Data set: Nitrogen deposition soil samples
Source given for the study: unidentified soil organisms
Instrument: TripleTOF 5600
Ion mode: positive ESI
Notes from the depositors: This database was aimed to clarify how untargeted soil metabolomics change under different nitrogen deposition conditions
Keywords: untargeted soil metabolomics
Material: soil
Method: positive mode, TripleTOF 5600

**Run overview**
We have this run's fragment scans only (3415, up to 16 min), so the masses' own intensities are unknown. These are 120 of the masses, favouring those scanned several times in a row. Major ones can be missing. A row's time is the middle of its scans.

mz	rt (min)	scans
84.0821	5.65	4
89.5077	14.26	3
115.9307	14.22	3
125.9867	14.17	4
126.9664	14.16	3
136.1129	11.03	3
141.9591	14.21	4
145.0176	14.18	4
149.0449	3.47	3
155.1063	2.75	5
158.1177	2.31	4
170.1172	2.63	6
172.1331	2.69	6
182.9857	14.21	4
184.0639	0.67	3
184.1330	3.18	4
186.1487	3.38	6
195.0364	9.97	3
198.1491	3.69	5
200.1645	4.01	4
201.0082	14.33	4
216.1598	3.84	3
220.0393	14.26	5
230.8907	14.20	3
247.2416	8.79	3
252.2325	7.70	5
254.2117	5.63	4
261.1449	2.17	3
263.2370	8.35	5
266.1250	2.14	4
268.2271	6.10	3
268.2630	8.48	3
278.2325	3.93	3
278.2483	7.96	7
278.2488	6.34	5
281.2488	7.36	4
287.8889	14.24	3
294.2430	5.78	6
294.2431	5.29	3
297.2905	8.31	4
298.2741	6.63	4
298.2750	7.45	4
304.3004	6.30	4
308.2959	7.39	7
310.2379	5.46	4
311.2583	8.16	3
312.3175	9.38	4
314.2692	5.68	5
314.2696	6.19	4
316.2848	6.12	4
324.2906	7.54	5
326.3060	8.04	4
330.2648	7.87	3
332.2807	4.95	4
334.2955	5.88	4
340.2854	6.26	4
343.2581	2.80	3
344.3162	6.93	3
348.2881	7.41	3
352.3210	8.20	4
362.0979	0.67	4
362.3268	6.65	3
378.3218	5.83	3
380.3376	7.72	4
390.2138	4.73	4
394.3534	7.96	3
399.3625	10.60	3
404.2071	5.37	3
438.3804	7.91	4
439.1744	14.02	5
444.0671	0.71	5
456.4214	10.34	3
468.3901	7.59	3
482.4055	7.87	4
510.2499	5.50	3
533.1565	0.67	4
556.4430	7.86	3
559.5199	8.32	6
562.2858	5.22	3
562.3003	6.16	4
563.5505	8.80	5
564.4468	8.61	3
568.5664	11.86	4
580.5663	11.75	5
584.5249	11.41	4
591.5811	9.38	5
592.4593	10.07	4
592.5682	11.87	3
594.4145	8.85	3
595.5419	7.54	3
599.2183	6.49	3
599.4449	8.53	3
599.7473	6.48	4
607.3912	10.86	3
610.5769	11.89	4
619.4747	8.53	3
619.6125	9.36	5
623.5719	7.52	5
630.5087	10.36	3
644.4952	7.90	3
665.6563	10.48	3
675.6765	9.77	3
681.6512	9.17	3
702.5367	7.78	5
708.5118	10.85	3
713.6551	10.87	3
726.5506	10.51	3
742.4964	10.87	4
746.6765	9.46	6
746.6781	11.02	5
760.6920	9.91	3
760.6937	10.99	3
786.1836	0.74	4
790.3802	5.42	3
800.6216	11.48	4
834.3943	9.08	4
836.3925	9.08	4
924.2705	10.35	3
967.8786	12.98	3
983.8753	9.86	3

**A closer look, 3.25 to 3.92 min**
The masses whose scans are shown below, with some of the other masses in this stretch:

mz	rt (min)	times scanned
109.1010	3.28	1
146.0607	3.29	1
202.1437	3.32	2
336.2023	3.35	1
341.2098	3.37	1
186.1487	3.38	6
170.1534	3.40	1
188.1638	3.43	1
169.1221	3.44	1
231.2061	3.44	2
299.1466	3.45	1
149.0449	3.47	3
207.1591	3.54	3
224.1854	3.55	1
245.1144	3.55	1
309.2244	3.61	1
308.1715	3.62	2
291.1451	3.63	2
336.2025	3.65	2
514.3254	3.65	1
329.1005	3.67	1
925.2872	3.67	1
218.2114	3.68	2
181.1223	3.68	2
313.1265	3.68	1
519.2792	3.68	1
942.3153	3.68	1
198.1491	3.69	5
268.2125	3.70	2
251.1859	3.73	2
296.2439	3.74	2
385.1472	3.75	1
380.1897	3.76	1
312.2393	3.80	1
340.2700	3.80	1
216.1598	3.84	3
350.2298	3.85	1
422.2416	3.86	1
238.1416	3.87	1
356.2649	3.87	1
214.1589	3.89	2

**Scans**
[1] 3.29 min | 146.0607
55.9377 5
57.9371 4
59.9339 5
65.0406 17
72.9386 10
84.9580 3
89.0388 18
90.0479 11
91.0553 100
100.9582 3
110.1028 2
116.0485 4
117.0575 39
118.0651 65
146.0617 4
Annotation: Composition C9H8NO+; not identified further. Estimated probability 1.00.
Assigned peaks:
- 89.0388: C7H5+ loss of C2H3NO
- 91.0553: C7H7+ loss of C2HNO
- 116.0485: C8H6N+ loss of CH2O
- 118.0651: C8H8N+ loss of CO
- 146.0617: C9H8NO+ (precursor)

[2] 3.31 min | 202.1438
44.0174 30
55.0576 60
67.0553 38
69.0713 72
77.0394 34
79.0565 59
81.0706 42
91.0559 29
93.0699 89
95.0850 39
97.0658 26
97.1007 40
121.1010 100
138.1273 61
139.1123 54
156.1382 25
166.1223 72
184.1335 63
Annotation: Composition C10H20NO3+; not identified further. Estimated probability 1.00. Likely class: Fatty Acyls.
Assigned peaks:
- 67.0553: C5H7+ loss of C5H13NO3
- 69.0713: C5H9+ loss of C5H11NO3
- 77.0394: C6H5+
- 81.0706: C6H9+ loss of C4H11NO3
- 91.0559: C7H7+
- 93.0699: C7H9+
- 95.0850: C7H11+ loss of C3H9NO3
- 97.0658: C6H9O+ loss of C4H11NO2
- 97.1007: C7H13+ loss of C3H7NO3
- 121.1010: C9H13+
- 138.1273: C9H16N+ loss of CH2O2 + H2O
- 139.1123: C9H15O+ loss of CH5NO2
- 156.1382: C9H18NO+ loss of CH2O2
- 166.1223: C10H16NO+ loss of 2 H2O
- 184.1335: C10H18NO2+ loss of H2O

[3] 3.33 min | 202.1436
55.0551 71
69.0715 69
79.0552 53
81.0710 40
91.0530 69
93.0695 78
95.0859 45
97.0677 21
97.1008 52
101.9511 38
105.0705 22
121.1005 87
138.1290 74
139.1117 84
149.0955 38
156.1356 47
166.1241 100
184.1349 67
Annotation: Ion C10H20NO3+, likely [M+H]+ of C10H19NO3; structure open. Estimated probability 1.00. Likely class: Fatty Acyls.
Assigned peaks:
- 55.0551: C4H7+ loss of C6H13NO3
- 69.0715: C5H9+ loss of C5H11NO3
- 79.0552: C6H7+
- 81.0710: C6H9+ loss of C4H11NO3
- 91.0530: C7H7+
- 93.0695: C7H9+
- 95.0859: C7H11+ loss of C3H9NO3
- 97.1008: C7H13+ loss of C3H7NO3
- 105.0705: C8H9+
- 121.1005: C9H13+
- 138.1290: C9H16N+ loss of CH2O2 + H2O
- 139.1117: C9H15O+ loss of CH5NO2
- 149.0955: C10H13O+ loss of 2 H2O + NH3
- 166.1241: C10H16NO+ loss of 2 H2O
- 184.1349: C10H18NO2+ loss of H2O
Possible structures for C10H19NO3 [M+H]+ (probability):
- 10-amino-10-oxodecanoic acid, NC(=O)CCCCCCCCC(=O)O 0.43
- something else 0.57

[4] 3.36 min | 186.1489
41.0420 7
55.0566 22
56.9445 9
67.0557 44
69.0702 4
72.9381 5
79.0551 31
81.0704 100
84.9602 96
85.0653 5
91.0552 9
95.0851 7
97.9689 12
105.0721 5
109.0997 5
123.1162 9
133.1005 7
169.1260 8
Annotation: Composition C10H20NO2+; not identified further. Estimated probability 1.00.
Assigned peaks:
- 67.0557: C5H7+ loss of C5H13NO2
- 69.0702: C5H9+ loss of C5H11NO2
- 79.0551: C6H7+
- 81.0704: C6H9+ loss of C4H11NO2
- 85.0653: C5H9O+ loss of C5H11NO
- 91.0552: C7H7+
- 95.0851: C7H11+ loss of C3H9NO2
- 123.1162: C9H15+ loss of CH5NO2
- 133.1005: C10H13+ loss of 2 H2O + NH3

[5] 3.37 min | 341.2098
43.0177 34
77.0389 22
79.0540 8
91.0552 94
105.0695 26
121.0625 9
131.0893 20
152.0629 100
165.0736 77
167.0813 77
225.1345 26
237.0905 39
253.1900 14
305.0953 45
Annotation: By mass alone: 91.0552 C7H7+, 77.0389 C6H5+, 43.0177 C2H3O+.

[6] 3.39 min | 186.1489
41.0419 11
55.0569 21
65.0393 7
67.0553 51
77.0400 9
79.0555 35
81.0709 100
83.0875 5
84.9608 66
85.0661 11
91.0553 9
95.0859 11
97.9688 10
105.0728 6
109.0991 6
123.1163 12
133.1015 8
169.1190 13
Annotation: Composition C10H20NO2+; not identified further. Estimated probability 1.00.
Assigned peaks:
- 65.0393: C5H5+
- 67.0553: C5H7+ loss of C5H13NO2
- 77.0400: C6H5+
- 79.0555: C6H7+
- 81.0709: C6H9+ loss of C4H11NO2
- 85.0661: C5H9O+ loss of C5H11NO
- 91.0553: C7H7+
- 95.0859: C7H11+ loss of C3H9NO2
- 123.1163: C9H15+ loss of CH5NO2
- 133.1015: C10H13+ loss of 2 H2O + NH3

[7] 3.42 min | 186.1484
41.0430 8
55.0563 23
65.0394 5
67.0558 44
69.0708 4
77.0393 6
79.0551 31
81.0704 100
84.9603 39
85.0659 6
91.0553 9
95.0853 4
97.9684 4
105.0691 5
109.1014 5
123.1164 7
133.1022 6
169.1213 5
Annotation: Composition C10H20NO2+; not identified further. Estimated probability 1.00.
Assigned peaks:
- 65.0394: C5H5+
- 67.0558: C5H7+ loss of C5H13NO2
- 77.0393: C6H5+
- 79.0551: C6H7+
- 81.0704: C6H9+ loss of C4H11NO2
- 85.0659: C5H9O+ loss of C5H11NO
- 91.0553: C7H7+
- 95.0853: C7H11+ loss of C3H9NO2
- 105.0691: C8H9+
- 109.1014: C8H13+ loss of C2H7NO2
- 123.1164: C9H15+ loss of CH5NO2
- 133.1022: C10H13+ loss of 2 H2O + NH3
- 169.1213: C10H17O2+ loss of NH3

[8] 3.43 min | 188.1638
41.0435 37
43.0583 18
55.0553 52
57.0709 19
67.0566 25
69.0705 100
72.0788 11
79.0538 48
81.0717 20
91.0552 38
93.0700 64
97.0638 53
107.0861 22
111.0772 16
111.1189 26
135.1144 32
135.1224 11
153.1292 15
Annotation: Composition C10H22NO2+; not identified further. Estimated probability 1.00.
Assigned peaks:
- 55.0553: C4H7+ loss of C6H15NO2
- 57.0709: C4H9+ loss of C6H13NO2
- 69.0705: C5H9+ loss of C5H13NO2
- 79.0538: C6H7+
- 91.0552: C7H7+
- 93.0700: C7H9+
- 97.0638: C6H9O+
- 107.0861: C8H11+
- 153.1292: C10H17O+ loss of H2O + NH3

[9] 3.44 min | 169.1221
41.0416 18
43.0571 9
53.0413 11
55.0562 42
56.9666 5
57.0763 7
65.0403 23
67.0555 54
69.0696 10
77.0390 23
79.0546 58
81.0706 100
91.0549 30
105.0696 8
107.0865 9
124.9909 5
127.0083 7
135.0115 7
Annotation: Composition C10H17O2+; not identified further. Estimated probability 1.00.
Assigned peaks:
- 67.0555: C5H7+ loss of C5H10O2
- 69.0696: C5H9+ loss of C5H8O2
- 77.0390: C6H5+
- 79.0546: C6H7+ loss of C4H10O2
- 81.0706: C6H9+ loss of C4H8O2
- 91.0549: C7H7+
- 105.0696: C8H9+
- 107.0865: C8H11+ loss of C2H6O2

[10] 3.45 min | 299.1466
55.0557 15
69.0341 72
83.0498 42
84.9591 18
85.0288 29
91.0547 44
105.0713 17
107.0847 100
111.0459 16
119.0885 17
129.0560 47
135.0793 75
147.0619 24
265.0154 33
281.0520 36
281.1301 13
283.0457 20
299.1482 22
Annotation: Ion C15H23O6+, likely [M+H]+ of C15H22O6; structure open. Estimated probability 0.91.
Assigned peaks:
- 55.0557: C4H7+
- 69.0341: C4H5O+
- 83.0498: C5H7O+
- 85.0288: C4H5O2+
- 91.0547: C7H7+
- 105.0713: C8H9+ loss of C7H14O6
- 107.0847: C8H11+ loss of C7H12O6
- 129.0560: C6H9O3+ loss of C9H14O3
- 299.1482: C15H23O6+ (precursor)
Possible structures for C15H22O6 [M+H]+ (probability):
- Cc1ccc(C2OC(CO)C(O)C(C(O)CO)O2)cc1C 0.18
- Cc1ccc(C2OCC(O)C(C(O)C(O)CO)O2)cc1C 0.04
- something else 0.78

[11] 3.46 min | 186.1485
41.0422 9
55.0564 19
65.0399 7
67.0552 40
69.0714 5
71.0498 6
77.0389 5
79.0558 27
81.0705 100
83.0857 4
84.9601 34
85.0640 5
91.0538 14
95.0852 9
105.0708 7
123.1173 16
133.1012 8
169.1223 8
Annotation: Composition C10H20NO2+; not identified further. Estimated probability 1.00.
Assigned peaks:
- 65.0399: C5H5+
- 67.0552: C5H7+ loss of C5H13NO2
- 69.0714: C5H9+ loss of C5H11NO2
- 71.0498: C4H7O+ loss of C6H13NO
- 77.0389: C6H5+
- 79.0558: C6H7+
- 81.0705: C6H9+ loss of C4H11NO2
- 83.0857: C6H11+ loss of C4H9NO2
- 85.0640: C5H9O+ loss of C5H11NO
- 91.0538: C7H7+
- 95.0852: C7H11+ loss of C3H9NO2
- 105.0708: C8H9+
- 123.1173: C9H15+ loss of CH5NO2
- 133.1012: C10H13+ loss of 2 H2O + NH3
- 169.1223: C10H17O2+ loss of NH3

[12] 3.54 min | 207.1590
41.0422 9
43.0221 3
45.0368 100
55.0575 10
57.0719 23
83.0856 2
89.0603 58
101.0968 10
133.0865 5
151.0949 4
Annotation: Putatively Triethylene glycol monobutyl ether (C10H22O4, [M+H]+): C(COCCOCCCC)OCCO.
Assigned peaks:
- 89.0603: C4H9O2+ from *CCOCCO
- 101.0968: C6H13O+ from *CCOCCCC
- 133.0865: C6H13O3+ from *CCOCCOCCO

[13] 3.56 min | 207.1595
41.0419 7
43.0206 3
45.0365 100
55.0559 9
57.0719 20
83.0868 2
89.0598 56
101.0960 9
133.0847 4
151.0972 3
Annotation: [M+H]+, C10H22O4, CCCCOCCOCCOCCO, Triethylene glycol monobutyl ether [level 2].
Assigned peaks:
- 89.0598: C4H9O2+ from *CCOCCO
- 101.0960: C6H13O+ from *CCOCCCC
- 151.0972: C6H15O4+ from *OCCOCCOCCO

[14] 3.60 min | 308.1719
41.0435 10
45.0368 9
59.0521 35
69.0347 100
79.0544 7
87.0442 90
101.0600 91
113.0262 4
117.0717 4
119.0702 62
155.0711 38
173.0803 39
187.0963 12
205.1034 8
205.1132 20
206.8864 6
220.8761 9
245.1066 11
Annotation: Ion C13H26NO7+, likely [M+NH4]+ of C13H22O7; structure open. Estimated probability 0.97. Likely class: Carboxylic acids and derivatives.
Assigned peaks:
- 69.0347: C4H5O+
- 79.0544: C6H7+
- 87.0442: C4H7O2+
- 101.0600: C5H9O2+
- 117.0717: C9H9+
- 119.0702: C5H11O3+ loss of C8H15NO4
- 155.0711: C8H11O3+
- 173.0803: C8H13O4+ loss of C5H13NO3
- 187.0963: C9H15O4+ loss of C4H11NO3
Possible structures for C13H22O7 [M+NH4]+ (probability):
- COC(=O)CC(C)OC(=O)CC(C)OC(=O)CC(C)O 0.46
- something else 0.54

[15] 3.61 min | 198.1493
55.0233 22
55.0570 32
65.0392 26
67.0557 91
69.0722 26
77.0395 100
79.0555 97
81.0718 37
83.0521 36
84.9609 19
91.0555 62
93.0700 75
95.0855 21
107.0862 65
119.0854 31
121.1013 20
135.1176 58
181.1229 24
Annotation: Composition C11H20NO2+; not identified further. Estimated probability 1.00.
Assigned peaks:
- 65.0392: C5H5+ loss of C6H15NO2
- 67.0557: C5H7+ loss of C6H13NO2
- 77.0395: C6H5+
- 79.0555: C6H7+ loss of C5H13NO2
- 91.0555: C7H7+
- 93.0700: C7H9+ loss of C4H11NO2
- 95.0855: C7H11+ loss of C4H9NO2
- 107.0862: C8H11+ loss of C3H9NO2
- 119.0854: C9H11+
- 121.1013: C9H13+ loss of C2H7NO2
- 135.1176: C10H15+ loss of CH5NO2
- 181.1229: C11H17O2+ loss of NH3

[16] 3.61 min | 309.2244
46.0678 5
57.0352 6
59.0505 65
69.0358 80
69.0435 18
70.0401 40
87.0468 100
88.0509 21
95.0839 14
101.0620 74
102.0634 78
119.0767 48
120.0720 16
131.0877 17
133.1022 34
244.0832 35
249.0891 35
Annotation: By mass alone: 133.1022 C10H13+, 69.0435 C3H5N2+, 59.0505 C3H7O+.

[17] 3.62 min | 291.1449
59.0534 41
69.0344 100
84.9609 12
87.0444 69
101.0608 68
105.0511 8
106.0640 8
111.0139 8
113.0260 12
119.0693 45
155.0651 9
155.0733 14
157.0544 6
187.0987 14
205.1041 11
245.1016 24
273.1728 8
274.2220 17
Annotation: Appears at about the same time as scan 14, and together they fit one molecule, C13H22O7, as [M+NH4]+ there and [M+H]+ here. [M+H]+ of C13H22O7; best candidate, uncertain: COC(=O)CC(C)OC(=O)CC(C)OC(=O)CC(C)O. Estimated probability 0.51.
Assigned peaks:
- 69.0344: C4H5O+
- 87.0444: C4H7O2+
- 101.0608: C5H9O2+ loss of C8H14O5
- 119.0693: C5H11O3+ loss of C8H12O4
- 187.0987: C9H15O4+ loss of C4H8O3
- 245.1016: C11H17O6+ loss of C2H6O
Possible structures for C13H22O7 [M+H]+ (probability):
- COC(=O)CC(C)OC(=O)CC(C)OC(=O)CC(C)O 0.51
- 3-[3-(4-hydroxybutanoyloxy)pentanoyloxy]butanoic acid, CCC(CC(=O)OC(C)CC(=O)O)OC(=O)CCCO 0.04
- something else 0.45

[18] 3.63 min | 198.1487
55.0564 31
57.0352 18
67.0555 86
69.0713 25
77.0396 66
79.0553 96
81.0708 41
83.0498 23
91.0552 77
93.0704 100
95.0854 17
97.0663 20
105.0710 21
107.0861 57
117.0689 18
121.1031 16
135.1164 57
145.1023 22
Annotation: Composition C11H20NO2+; not identified further. Estimated probability 1.00.
Assigned peaks:
- 67.0555: C5H7+ loss of C6H13NO2
- 69.0713: C5H9+ loss of C6H11NO2
- 77.0396: C6H5+
- 79.0553: C6H7+ loss of C5H13NO2
- 81.0708: C6H9+ loss of C5H11NO2
- 83.0498: C5H7O+ loss of C6H13NO
- 91.0552: C7H7+
- 93.0704: C7H9+ loss of C4H11NO2
- 95.0854: C7H11+ loss of C4H9NO2
- 97.0663: C6H9O+ loss of C5H11NO
- 105.0710: C8H9+
- 107.0861: C8H11+ loss of C3H9NO2
- 117.0689: C9H9+
- 135.1164: C10H15+ loss of CH5NO2
- 145.1023: C11H13+ loss of 2 H2O + NH3

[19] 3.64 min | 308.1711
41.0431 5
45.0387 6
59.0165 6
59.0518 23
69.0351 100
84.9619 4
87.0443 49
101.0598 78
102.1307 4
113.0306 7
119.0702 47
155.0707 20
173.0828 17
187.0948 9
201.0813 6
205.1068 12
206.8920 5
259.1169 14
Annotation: Appears at about the same time as scan 17, and the two masses fit one molecule, C13H22O7, as [M+H]+ there and [M+NH4]+ here. That would make the ion C13H26NO7+.
Assigned peaks:
- 69.0351: C4H5O+
- 87.0443: C4H7O2+
- 101.0598: C5H9O2+
- 119.0702: C5H11O3+ loss of C8H15NO4
- 155.0707: C8H11O3+
- 173.0828: C8H13O4+ loss of C5H13NO3
- 205.1068: C9H17O5+ loss of C4H9NO2
- 259.1169: C12H19O6+
Possible structures for C13H22O7 [M+NH4]+ (probability):
- COC(=O)CC(C)OC(=O)CC(C)OC(=O)CC(C)O 0.46
- something else 0.54

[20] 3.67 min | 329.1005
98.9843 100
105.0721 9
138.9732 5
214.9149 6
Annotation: Comes out with scan 17, and the two masses fit one molecule, C13H22O7, as [M+H]+ there and [M+K]+ here. The ion is then C13H22KO7+.
Assigned peaks:
- 98.9843: C2H4KO2+

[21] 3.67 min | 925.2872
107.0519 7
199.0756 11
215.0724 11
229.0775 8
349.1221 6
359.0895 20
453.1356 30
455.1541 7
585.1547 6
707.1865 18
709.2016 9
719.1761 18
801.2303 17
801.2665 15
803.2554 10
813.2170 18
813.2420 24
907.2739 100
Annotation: Ion C56H45O13+, likely [M+H]+ of C56H44O13; structure open. Estimated probability 0.92. Likely class: 2-arylbenzofuran flavonoids.
Assigned peaks:
- 199.0756: C13H11O2+
- 215.0724: C13H11O3+
- 349.1221: C25H17O2+
- 453.1356: C28H21O6+
- 707.1865: C43H31O10+
- 801.2303: C49H37O11+ loss of C7H8O2
- 801.2665: C50H41O10+ loss of C6H4O3
- 803.2554: C49H39O11+ loss of C7H6O2
- 813.2170: C53H33O9+
- 813.2420: C50H37O11+ loss of C6H8O2
- 907.2739: C56H43O12+ loss of H2O
Possible structures for C56H44O13 [M+H]+ (probability):
- Kobophenol A, Oc1ccc(C2Oc3cc(O)cc(C4c5c(cc(O)cc5C5C(c6ccc(O)cc6)OC(c6ccc(O)cc6)C5c5cc(O)cc(O)c5)OC4c4ccc(O)cc4)c3C2c2cc(O)cc(O)c2)cc1 0.15
- Oc1ccc(C(O)C2c3c(C4c5cc(O)cc6c5C(c5cc(O)cc(O)c5C4c4ccc(O)cc4)C(c4ccc(O)cc4)O6)c(O)cc(O)c3C(c3ccc(O)cc3)C2c2cc(O)cc(O)c2)cc1 0.06
- Oc1ccc(C(O)C2c3c4c(cc(O)c3C(c3ccc(O)cc3)C2c2cc(O)cc(O)c2)OC(c2ccc(O)cc2)C4c2cc(O)cc3c2C(c2cc(O)cc(O)c2)C(c2ccc(O)cc2)O3)cc1 (in silico) 0.05
- something else 0.74

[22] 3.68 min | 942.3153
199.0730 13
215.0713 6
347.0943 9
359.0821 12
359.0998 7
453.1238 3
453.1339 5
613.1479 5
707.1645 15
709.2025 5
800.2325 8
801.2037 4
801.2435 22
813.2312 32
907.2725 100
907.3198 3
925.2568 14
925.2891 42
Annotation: Appears at about the same time as scan 21, and the two masses fit one molecule, C56H44O13, as [M+H]+ there and [M+NH4]+ here. So this ion is probably C56H48NO13+.
Assigned peaks:
- 215.0713: C13H11O3+
- 347.0943: C21H15O5+
- 359.0821: C11H19O13+
- 359.0998: C15H19O10+
- 453.1339: C28H21O6+
- 709.2025: C43H33O10+
- 800.2325: C45H38NO13+ loss of C11H10
- 801.2037: C48H33O12+ loss of C8H15NO
- 813.2312: C50H37O11+ loss of C6H11NO2
- 907.2725: C56H43O12+ loss of H2O + NH3
- 925.2891: C56H45O13+ loss of NH3

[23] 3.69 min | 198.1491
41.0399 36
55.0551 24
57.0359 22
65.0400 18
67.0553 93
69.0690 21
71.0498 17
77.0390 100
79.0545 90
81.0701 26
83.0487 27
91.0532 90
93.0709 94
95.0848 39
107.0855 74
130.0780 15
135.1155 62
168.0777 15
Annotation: Composition C11H20NO2+; not identified further. Estimated probability 1.00.
Assigned peaks:
- 41.0399: C3H5+ loss of C8H15NO2
- 55.0551: C4H7+ loss of C7H13NO2
- 65.0400: C5H5+ loss of C6H15NO2
- 67.0553: C5H7+ loss of C6H13NO2
- 69.0690: C5H9+ loss of C6H11NO2
- 71.0498: C4H7O+ loss of C7H13NO
- 77.0390: C6H5+
- 79.0545: C6H7+ loss of C5H13NO2
- 81.0701: C6H9+ loss of C5H11NO2
- 83.0487: C5H7O+ loss of C6H13NO
- 91.0532: C7H7+
- 93.0709: C7H9+ loss of C4H11NO2
- 95.0848: C7H11+ loss of C4H9NO2
- 107.0855: C8H11+ loss of C3H9NO2

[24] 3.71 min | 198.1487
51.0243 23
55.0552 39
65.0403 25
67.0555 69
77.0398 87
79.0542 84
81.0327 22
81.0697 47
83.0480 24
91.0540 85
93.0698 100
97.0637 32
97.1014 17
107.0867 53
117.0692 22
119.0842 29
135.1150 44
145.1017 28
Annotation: Composition C11H20NO2+; not identified further. Estimated probability 1.00.
Assigned peaks:
- 51.0243: C4H3+ loss of C7H17NO2
- 55.0552: C4H7+ loss of C7H13NO2
- 65.0403: C5H5+ loss of C6H15NO2
- 67.0555: C5H7+ loss of C6H13NO2
- 77.0398: C6H5+
- 79.0542: C6H7+ loss of C5H13NO2
- 81.0327: C5H5O+ loss of C6H15NO
- 81.0697: C6H9+ loss of C5H11NO2
- 83.0480: C5H7O+ loss of C6H13NO
- 91.0540: C7H7+
- 93.0698: C7H9+ loss of C4H11NO2
- 97.0637: C6H9O+ loss of C5H11NO
- 97.1014: C7H13+ loss of C4H7NO2
- 107.0867: C8H11+ loss of C3H9NO2
- 117.0692: C9H9+
- 145.1017: C11H13+ loss of 2 H2O + NH3

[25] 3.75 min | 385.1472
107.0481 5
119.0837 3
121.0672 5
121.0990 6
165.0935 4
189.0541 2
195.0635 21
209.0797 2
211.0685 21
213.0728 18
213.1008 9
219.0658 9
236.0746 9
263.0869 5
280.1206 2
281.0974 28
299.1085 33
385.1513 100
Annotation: Composition C16H26NaO9+; not identified further. A better scan would help confirm this.

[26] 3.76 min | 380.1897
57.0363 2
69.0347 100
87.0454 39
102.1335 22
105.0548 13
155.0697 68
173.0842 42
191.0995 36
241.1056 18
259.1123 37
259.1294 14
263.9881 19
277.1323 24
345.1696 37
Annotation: Composition C16H30NO9+; not identified further. Estimated probability 1.00.
Assigned peaks:
- 69.0347: C4H5O+
- 87.0454: C4H7O2+
- 105.0548: C4H9O3+
- 155.0697: C8H11O3+

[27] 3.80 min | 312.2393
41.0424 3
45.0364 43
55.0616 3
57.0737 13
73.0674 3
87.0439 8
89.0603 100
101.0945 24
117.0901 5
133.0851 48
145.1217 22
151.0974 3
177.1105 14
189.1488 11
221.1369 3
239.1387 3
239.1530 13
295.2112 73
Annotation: Ion C14H34NO6+, likely [M+NH4]+ of C14H30O6; structure open. Estimated probability 0.93. Likely class: Organooxygen compounds.
Assigned peaks:
- 87.0439: C4H7O2+
- 89.0603: C4H9O2+
- 117.0901: C6H13O2+
- 133.0851: C6H13O3+
- 145.1217: C8H17O2+
- 295.2112: C14H31O6+ loss of NH3
Possible structures for C14H30O6 [M+NH4]+ (probability):
- 2-[2-[2-[2-(2-butoxyethoxy)ethoxy]ethoxy]ethoxy]ethanol, CCCCOCCOCCOCCOCCOCCO 0.46
- something else 0.54

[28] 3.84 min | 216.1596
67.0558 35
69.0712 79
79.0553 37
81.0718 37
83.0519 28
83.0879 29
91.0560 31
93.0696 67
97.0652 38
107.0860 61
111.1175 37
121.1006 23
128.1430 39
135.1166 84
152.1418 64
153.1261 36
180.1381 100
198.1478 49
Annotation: Composition C11H22NO3+; not identified further. Estimated probability 1.00. Likely class: Fatty Acyls.
Assigned peaks:
- 67.0558: C5H7+ loss of C6H15NO3
- 69.0712: C5H9+ loss of C6H13NO3
- 79.0553: C6H7+
- 93.0696: C7H9+
- 97.0652: C6H9O+ loss of C5H13NO2
- 107.0860: C8H11+
- 111.1175: C8H15+ loss of C3H7NO3
- 121.1006: C9H13+
- 128.1430: C8H18N+ loss of C3H4O3
- 135.1166: C10H15+
- 180.1381: C11H18NO+ loss of 2 H2O
- 198.1478: C11H20NO2+ loss of H2O

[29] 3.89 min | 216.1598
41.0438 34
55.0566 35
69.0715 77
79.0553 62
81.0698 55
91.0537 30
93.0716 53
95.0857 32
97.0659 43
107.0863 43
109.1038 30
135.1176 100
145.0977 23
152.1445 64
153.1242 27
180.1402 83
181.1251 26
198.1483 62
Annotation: Composition C11H22NO3+; not identified further. Estimated probability 1.00. Likely class: Fatty Acyls.
Assigned peaks:
- 69.0715: C5H9+ loss of C6H13NO3
- 79.0553: C6H7+
- 81.0698: C6H9+ loss of C5H13NO3
- 91.0537: C7H7+
- 93.0716: C7H9+
- 95.0857: C7H11+ loss of C4H11NO3
- 97.0659: C6H9O+ loss of C5H13NO2
- 107.0863: C8H11+
- 135.1176: C10H15+
- 152.1445: C10H18N+ loss of CH2O2 + H2O
- 180.1402: C11H18NO+ loss of 2 H2O
- 198.1483: C11H20NO2+ loss of H2O

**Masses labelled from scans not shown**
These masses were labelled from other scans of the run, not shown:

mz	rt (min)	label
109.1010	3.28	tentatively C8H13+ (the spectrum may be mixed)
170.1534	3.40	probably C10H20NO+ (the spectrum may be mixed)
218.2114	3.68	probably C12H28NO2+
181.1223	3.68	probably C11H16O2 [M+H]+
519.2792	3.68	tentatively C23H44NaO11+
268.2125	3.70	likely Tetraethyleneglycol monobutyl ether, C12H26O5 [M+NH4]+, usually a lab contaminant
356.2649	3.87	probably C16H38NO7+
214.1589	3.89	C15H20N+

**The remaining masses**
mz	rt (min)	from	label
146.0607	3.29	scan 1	C9H8NO+
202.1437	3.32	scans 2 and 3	probably C10H19NO3 [M+H]+
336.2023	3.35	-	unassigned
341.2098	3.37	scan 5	unassigned
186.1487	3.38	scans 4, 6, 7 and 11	C10H20NO2+
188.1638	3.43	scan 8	C10H22NO2+
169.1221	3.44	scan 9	C10H17O2+
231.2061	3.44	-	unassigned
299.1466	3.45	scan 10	probably C15H22O6 [M+H]+
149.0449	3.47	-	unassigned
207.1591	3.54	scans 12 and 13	putatively Triethylene glycol monobutyl ether, C10H22O4 [M+H]+, usually a lab contaminant
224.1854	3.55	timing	probably [M+NH4]+ of the molecule that gives 207.1591 (putatively Triethylene glycol monobutyl ether), usually a lab contaminant
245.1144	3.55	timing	probably [M+K]+ of the molecule that gives 207.1591 (putatively Triethylene glycol monobutyl ether), usually a lab contaminant
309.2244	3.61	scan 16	unassigned
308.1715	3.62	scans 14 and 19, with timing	probably [M+NH4]+ of the molecule that gives 291.1451 (tentatively COC(=O)CC(C)OC(=O)CC(C)OC(=O)CC(C)O)
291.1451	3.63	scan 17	tentatively COC(=O)CC(C)OC(=O)CC(C)OC(=O)CC(C)O, C13H22O7 [M+H]+
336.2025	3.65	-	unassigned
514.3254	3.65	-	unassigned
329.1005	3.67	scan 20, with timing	probably [M+K]+ of the molecule that gives 291.1451 (tentatively COC(=O)CC(C)OC(=O)CC(C)OC(=O)CC(C)O)
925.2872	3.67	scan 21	probably C56H44O13 [M+H]+
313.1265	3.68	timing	probably [M+Na]+ of the molecule that gives 291.1451 (tentatively COC(=O)CC(C)OC(=O)CC(C)OC(=O)CC(C)O)
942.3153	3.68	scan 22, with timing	probably [M+NH4]+ of the molecule that gives 925.2872 (C56H44O13)
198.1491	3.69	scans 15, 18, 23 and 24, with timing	probably [M+NH4]+ of the molecule that gives 181.1223 (C11H16O2)
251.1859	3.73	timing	probably [M+H]+ of the molecule that gives 268.2125 (likely Tetraethyleneglycol monobutyl ether), usually a lab contaminant
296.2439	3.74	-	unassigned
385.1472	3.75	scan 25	probably C16H26NaO9+
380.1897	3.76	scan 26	C16H30NO9+
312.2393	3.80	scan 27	probably C14H30O6 [M+NH4]+
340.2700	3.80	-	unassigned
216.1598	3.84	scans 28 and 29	C11H22NO3+
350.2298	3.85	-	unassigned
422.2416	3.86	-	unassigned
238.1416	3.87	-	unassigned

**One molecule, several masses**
- At 3.54 min, 3 masses probably come from one molecule, putatively Triethylene glycol monobutyl ether (C10H22O4), usually a lab contaminant: 207.1591 [M+H]+, 224.1854 [M+NH4]+ and 245.1144 [M+K]+.
- At 3.63 min, 4 masses probably come from one molecule, tentatively COC(=O)CC(C)OC(=O)CC(C)OC(=O)CC(C)O (C13H22O7): 291.1451 [M+H]+, 313.1265 [M+Na]+, 308.1715 [M+NH4]+ and 329.1005 [M+K]+.
- At 3.67 min, 2 masses probably come from one molecule, C56H44O13: 925.2872 [M+H]+ and 942.3153 [M+NH4]+.
- At 3.68 min, 2 masses probably come from one molecule, C11H16O2: 181.1223 [M+H]+ and 198.1491 [M+NH4]+.
- At 3.70 min, 2 masses probably come from one molecule, likely Tetraethyleneglycol monobutyl ether (C12H26O5), usually a lab contaminant: 268.2125 [M+NH4]+ and 251.1859 [M+H]+.